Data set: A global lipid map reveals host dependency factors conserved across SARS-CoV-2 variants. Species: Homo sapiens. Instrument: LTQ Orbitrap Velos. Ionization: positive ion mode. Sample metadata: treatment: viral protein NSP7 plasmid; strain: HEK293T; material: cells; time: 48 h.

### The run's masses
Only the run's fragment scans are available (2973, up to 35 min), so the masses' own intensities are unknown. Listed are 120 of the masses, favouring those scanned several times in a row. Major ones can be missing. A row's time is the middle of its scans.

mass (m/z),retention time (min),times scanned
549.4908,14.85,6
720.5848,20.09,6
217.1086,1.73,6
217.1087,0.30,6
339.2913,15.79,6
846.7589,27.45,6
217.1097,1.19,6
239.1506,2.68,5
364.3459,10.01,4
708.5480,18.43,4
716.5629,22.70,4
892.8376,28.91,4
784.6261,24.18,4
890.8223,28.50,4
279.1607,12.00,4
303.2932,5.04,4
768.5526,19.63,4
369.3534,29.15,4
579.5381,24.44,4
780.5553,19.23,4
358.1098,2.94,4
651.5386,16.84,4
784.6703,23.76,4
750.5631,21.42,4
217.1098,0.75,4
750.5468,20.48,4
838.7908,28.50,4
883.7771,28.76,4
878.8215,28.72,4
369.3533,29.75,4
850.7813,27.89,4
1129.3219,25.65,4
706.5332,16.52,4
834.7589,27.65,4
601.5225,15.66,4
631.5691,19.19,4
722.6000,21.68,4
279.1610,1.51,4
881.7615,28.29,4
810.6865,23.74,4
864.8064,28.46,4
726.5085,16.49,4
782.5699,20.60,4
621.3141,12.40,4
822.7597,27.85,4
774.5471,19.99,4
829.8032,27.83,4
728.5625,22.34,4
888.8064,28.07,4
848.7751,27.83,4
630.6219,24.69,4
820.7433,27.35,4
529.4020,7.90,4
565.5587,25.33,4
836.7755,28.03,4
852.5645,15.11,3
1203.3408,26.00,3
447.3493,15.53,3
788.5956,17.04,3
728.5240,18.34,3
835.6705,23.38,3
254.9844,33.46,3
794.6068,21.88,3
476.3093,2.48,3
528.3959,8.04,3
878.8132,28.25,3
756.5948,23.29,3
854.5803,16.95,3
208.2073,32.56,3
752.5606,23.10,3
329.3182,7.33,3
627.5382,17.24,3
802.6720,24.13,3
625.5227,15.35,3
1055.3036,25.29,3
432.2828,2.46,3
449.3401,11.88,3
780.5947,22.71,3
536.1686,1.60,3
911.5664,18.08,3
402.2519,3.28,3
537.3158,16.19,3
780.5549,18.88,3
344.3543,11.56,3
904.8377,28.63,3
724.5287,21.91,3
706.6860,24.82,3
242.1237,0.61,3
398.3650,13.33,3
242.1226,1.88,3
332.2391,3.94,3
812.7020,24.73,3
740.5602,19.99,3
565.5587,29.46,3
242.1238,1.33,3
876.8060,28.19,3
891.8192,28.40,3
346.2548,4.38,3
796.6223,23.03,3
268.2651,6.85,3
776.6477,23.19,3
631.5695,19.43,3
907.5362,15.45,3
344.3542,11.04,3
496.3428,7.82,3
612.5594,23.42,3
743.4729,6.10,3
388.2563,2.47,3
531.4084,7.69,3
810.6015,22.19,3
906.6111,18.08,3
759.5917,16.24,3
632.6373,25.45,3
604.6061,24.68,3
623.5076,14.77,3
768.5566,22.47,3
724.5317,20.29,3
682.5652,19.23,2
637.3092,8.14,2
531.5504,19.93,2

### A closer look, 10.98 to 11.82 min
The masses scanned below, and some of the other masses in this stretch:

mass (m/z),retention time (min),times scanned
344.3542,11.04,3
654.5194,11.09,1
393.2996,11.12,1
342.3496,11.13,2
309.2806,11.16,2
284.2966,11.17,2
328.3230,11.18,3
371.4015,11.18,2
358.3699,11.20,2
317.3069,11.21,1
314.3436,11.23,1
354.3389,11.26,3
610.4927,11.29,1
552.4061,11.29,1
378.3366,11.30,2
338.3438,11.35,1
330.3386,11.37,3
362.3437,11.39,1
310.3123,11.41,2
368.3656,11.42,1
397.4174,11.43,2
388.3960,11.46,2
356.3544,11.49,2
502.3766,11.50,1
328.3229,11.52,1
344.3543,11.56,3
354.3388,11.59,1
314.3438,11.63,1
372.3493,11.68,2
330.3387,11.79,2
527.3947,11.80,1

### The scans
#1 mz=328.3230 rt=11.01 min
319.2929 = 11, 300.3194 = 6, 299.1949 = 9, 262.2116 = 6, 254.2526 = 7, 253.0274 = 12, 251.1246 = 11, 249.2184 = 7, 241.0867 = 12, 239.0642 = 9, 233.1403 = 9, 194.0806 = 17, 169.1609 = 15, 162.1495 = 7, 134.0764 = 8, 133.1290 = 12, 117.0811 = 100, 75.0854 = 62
Ion formula probably C20H42NO2+. Some main peaks are unassigned, so the spectrum may be mixed.

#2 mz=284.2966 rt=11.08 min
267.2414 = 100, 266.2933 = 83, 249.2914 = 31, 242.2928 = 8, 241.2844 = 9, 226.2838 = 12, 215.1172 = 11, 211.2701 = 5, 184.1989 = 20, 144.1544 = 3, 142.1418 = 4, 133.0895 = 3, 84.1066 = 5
Ion formula probably C18H38NO+. Some main peaks are unassigned, so the spectrum may be mixed.

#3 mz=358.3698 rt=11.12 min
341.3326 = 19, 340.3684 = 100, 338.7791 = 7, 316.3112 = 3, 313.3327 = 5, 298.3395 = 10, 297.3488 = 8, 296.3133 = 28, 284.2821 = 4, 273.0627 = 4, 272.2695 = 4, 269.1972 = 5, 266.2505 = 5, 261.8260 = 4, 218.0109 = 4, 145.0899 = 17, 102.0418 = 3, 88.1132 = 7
Ion formula probably C22H48NO2+.

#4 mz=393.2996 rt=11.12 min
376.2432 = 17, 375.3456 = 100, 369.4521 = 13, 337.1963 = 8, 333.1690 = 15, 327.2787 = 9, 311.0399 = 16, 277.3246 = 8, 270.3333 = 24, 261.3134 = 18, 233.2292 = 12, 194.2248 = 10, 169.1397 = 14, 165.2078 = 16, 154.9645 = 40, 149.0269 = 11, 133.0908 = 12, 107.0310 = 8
Ion formula probably C22H42NaO4+. This ion alone may not settle the call. Some main peaks are unassigned, so the spectrum may be mixed.

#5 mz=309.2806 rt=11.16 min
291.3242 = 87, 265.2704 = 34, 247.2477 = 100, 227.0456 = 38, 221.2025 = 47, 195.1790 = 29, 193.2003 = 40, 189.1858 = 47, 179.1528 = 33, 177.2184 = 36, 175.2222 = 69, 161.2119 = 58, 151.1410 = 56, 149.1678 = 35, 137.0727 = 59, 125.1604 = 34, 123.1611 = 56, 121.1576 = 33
Ion formula probably C20H37O2+. Some main peaks are unassigned, so the spectrum may be mixed.

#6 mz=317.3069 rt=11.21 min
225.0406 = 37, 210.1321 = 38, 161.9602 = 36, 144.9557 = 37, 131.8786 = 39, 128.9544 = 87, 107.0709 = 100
Ion formula probably C19H41O3+.

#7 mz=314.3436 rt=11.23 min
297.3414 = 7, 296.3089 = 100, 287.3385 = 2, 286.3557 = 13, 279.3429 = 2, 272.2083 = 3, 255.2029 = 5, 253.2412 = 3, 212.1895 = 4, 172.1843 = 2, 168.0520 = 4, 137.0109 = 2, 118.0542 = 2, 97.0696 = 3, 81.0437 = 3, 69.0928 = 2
Ion formula probably C20H44NO+. Estimated probability 0.79.

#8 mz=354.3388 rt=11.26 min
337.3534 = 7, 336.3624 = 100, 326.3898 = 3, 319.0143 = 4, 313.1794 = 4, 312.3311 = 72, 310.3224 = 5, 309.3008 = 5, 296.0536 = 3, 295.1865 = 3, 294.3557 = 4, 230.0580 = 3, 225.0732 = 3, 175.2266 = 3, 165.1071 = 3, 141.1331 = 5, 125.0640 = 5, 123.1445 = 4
Ion formula probably C22H44NO2+. Some main peaks are unassigned, so the spectrum may be mixed.

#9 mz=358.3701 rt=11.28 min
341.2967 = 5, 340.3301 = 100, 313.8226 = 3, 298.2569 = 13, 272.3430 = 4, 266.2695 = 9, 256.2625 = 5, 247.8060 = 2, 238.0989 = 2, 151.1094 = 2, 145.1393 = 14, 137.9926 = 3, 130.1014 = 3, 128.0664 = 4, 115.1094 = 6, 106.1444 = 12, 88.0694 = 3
Ion formula probably C22H48NO2+.

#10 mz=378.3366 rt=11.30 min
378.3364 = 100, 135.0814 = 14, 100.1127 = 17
Ion formula probably C22H45NNaO2+. This ion alone may not settle the call. Estimated probability 0.86.

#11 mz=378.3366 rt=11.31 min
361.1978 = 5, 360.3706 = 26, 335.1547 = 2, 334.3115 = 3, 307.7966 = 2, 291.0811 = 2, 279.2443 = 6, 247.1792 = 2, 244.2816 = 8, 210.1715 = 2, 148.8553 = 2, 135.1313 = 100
The ion is C22H45NNaO2+. This ion alone may not settle the call. Some main peaks are unassigned, so the spectrum may be mixed.

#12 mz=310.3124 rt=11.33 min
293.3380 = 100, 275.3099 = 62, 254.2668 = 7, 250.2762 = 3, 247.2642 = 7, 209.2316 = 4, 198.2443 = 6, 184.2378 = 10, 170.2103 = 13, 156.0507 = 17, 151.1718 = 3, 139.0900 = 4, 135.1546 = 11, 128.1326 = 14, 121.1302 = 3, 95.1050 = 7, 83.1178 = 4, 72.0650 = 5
Ion formula probably C20H40NO+. This scan alone may not settle the call. Some main peaks are unassigned, so the spectrum may be mixed.

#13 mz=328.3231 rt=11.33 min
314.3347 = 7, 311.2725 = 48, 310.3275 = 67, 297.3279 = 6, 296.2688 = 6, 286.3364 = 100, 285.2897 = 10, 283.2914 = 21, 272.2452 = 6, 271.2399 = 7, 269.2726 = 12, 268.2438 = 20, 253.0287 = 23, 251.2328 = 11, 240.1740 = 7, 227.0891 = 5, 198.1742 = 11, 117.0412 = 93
Ion formula probably C20H42NO2+. Some main peaks are unassigned, so the spectrum may be mixed.

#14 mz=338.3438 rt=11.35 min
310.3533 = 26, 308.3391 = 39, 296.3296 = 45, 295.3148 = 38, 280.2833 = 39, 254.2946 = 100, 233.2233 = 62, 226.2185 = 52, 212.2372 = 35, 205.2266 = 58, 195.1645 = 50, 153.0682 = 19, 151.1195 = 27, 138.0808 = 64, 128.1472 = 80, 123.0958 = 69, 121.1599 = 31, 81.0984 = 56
Ion formula probably C22H44NO+. This scan alone may not settle the call. Some main peaks are unassigned, so the spectrum may be mixed.

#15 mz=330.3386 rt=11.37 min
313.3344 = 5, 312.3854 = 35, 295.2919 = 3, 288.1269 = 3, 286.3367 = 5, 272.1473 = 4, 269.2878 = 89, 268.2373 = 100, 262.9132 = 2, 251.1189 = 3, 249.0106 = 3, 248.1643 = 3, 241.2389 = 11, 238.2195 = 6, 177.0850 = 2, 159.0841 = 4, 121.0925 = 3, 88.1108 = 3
Ion formula probably C20H44NO2+. Some main peaks are unassigned, so the spectrum may be mixed.

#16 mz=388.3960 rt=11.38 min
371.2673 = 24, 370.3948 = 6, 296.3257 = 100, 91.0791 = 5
Ion formula probably C27H50N+. Some main peaks are unassigned, so the spectrum may be mixed.

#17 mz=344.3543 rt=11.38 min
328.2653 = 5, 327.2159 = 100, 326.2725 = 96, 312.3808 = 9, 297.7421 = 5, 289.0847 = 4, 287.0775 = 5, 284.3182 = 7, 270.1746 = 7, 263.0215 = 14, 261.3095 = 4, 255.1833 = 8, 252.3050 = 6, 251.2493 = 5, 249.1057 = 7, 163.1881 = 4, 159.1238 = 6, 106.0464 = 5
The ion is C21H46NO2+. This scan alone may not settle the call. Some main peaks are unassigned, so the spectrum may be mixed.

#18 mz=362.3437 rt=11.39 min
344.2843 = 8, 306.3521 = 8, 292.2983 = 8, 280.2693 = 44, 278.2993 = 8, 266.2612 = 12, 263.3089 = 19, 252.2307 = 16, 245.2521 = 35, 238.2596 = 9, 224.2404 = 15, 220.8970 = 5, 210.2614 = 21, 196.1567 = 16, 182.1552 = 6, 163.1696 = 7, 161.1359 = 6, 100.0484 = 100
Ion formula probably C24H44NO+. Some main peaks are unassigned, so the spectrum may be mixed.

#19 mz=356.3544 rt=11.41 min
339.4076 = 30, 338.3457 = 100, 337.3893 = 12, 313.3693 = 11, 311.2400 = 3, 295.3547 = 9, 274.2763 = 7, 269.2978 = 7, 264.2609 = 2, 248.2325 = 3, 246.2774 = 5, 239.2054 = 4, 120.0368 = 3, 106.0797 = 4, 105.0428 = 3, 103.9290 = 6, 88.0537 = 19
Ion formula probably C22H46NO2+.

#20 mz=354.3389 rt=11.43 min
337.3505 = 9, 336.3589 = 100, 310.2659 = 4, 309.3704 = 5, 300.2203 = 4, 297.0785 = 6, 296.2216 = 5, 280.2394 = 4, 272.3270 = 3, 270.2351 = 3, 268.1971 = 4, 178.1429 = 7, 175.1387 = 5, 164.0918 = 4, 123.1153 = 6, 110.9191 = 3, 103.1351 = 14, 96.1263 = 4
The ion is C22H44NO2+. This scan alone may not settle the call. Some main peaks are unassigned, so the spectrum may be mixed.

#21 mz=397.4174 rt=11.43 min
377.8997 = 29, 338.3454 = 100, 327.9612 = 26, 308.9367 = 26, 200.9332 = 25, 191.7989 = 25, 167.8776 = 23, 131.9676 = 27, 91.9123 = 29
Ion formula probably C25H53N2O+.

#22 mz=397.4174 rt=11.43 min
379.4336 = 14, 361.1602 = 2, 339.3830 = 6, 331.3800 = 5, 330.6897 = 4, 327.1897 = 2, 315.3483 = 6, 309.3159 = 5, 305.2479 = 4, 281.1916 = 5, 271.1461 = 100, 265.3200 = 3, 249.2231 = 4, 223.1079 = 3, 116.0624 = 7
Ion formula probably C25H53N2O+. This scan alone may not settle the call. Some main peaks are unassigned, so the spectrum may be mixed.

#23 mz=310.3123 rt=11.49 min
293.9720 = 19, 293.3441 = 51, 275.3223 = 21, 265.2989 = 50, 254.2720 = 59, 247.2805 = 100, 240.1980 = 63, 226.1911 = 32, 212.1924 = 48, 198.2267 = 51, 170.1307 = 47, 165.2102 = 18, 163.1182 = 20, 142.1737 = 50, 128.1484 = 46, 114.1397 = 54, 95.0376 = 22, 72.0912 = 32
Ion formula probably C20H40NO+. This scan alone may not settle the call. Some main peaks are unassigned, so the spectrum may be mixed.

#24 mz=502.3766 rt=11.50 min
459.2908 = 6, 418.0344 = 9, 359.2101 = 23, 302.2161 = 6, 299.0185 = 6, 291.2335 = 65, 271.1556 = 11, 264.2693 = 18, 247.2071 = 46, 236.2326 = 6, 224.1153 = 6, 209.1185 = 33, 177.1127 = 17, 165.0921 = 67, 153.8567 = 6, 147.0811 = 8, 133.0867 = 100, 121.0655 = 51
Assigned ions: 165.0921 C10H13O2+, 121.0655 C8H9O+. [M+NH4]+ of C27H48O7; a weak lead is CCCCCCCCCc1ccc(OCCOCCOCCOCCOCCOCCO)cc1 or something close to it. Estimated probability 0.51.
Possible structures for C27H48O7 [M+NH4]+ (probability):
0.37 CCCCCCCCCc1ccc(OCCOCCOCCOCCOCCOCCO)cc1
0.29 CCCCCCC(C)(C)c1ccc(OCCOCCOCCOCCOCCOCCO)cc1
0.04 CCC(C)CCC(CC)c1ccc(OCCOCCOCCOCCOCCOCCO)cc1
0.30 other

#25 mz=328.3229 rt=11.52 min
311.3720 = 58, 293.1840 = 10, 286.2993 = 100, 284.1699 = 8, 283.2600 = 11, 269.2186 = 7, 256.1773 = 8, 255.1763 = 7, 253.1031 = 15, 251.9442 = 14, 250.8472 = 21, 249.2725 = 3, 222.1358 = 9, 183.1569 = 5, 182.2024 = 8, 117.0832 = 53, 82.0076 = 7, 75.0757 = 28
The ion is C20H42NO2+. Some main peaks are unassigned, so the spectrum may be mixed.

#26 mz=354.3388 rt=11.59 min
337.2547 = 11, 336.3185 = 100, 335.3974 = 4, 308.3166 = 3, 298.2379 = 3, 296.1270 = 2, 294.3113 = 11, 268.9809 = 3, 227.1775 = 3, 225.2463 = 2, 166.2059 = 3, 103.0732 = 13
Ion formula probably C22H44NO2+. Some main peaks are unassigned, so the spectrum may be mixed.

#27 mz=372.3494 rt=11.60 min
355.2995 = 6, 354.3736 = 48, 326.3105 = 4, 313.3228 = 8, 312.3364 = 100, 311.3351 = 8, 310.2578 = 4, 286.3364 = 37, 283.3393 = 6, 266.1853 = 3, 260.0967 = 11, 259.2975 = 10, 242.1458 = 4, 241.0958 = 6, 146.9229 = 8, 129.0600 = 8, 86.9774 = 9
Ion formula probably C22H46NO3+.

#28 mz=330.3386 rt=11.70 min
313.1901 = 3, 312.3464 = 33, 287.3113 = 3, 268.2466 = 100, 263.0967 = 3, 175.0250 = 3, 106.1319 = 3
The ion is C20H44NO2+. Some main peaks are unassigned, so the spectrum may be mixed.

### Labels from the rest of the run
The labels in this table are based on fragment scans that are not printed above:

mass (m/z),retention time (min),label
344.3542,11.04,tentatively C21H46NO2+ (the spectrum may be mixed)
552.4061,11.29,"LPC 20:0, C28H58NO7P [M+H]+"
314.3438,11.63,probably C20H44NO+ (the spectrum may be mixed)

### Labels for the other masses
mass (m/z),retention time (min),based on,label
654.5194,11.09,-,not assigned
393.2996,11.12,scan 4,tentatively C22H42NaO4+ (the spectrum may be mixed)
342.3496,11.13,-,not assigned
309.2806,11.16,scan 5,tentatively C20H37O2+ (the spectrum may be mixed)
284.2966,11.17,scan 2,tentatively C18H38NO+ (the spectrum may be mixed)
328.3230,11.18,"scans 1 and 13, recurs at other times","tentatively C20H42NO2+ (the spectrum may be mixed) (perhaps background, or a peak's tail)"
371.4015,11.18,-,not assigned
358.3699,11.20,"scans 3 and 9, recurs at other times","tentatively C22H48NO2+ (perhaps background, or a peak's tail)"
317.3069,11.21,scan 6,tentatively C19H41O3+
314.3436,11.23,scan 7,tentatively C20H44NO+
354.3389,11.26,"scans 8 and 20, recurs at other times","tentatively C22H44NO2+ (the spectrum may be mixed) (perhaps background, or a peak's tail)"
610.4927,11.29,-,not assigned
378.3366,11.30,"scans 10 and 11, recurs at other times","tentatively C22H45NNaO2+ (perhaps background, or a peak's tail)"
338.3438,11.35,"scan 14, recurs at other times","tentatively C22H44NO+ (the spectrum may be mixed) (perhaps background, or a peak's tail)"
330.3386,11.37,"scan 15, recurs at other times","tentatively C20H44NO2+ (the spectrum may be mixed) (perhaps background, or a peak's tail)"
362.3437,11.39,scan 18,tentatively C24H44NO+ (the spectrum may be mixed)
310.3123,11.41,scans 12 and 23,tentatively C20H40NO+ (the spectrum may be mixed)
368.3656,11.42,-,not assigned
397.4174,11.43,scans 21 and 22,tentatively C25H53N2O+
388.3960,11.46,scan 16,tentatively C27H50N+ (the spectrum may be mixed)
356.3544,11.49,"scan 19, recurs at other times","tentatively C22H46NO2+ (perhaps background, or a peak's tail)"
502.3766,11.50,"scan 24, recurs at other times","tentatively CCCCCCCCCc1ccc(OCCOCCOCCOCCOCCOCCO)cc1 or an isomer, C27H48O7 [M+NH4]+, usually a lab contaminant (perhaps background, or a peak's tail)"
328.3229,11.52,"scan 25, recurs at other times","probably C20H42NO2+ (the spectrum may be mixed) (perhaps background, or a peak's tail)"
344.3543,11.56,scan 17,probably C21H46NO2+ (the spectrum may be mixed)
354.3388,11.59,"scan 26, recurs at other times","tentatively C22H44NO2+ (the spectrum may be mixed) (perhaps background, or a peak's tail)"
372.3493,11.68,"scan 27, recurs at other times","tentatively C22H46NO3+ (perhaps background, or a peak's tail)"
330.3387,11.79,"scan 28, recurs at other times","probably C20H44NO2+ (the spectrum may be mixed) (perhaps background, or a peak's tail)"
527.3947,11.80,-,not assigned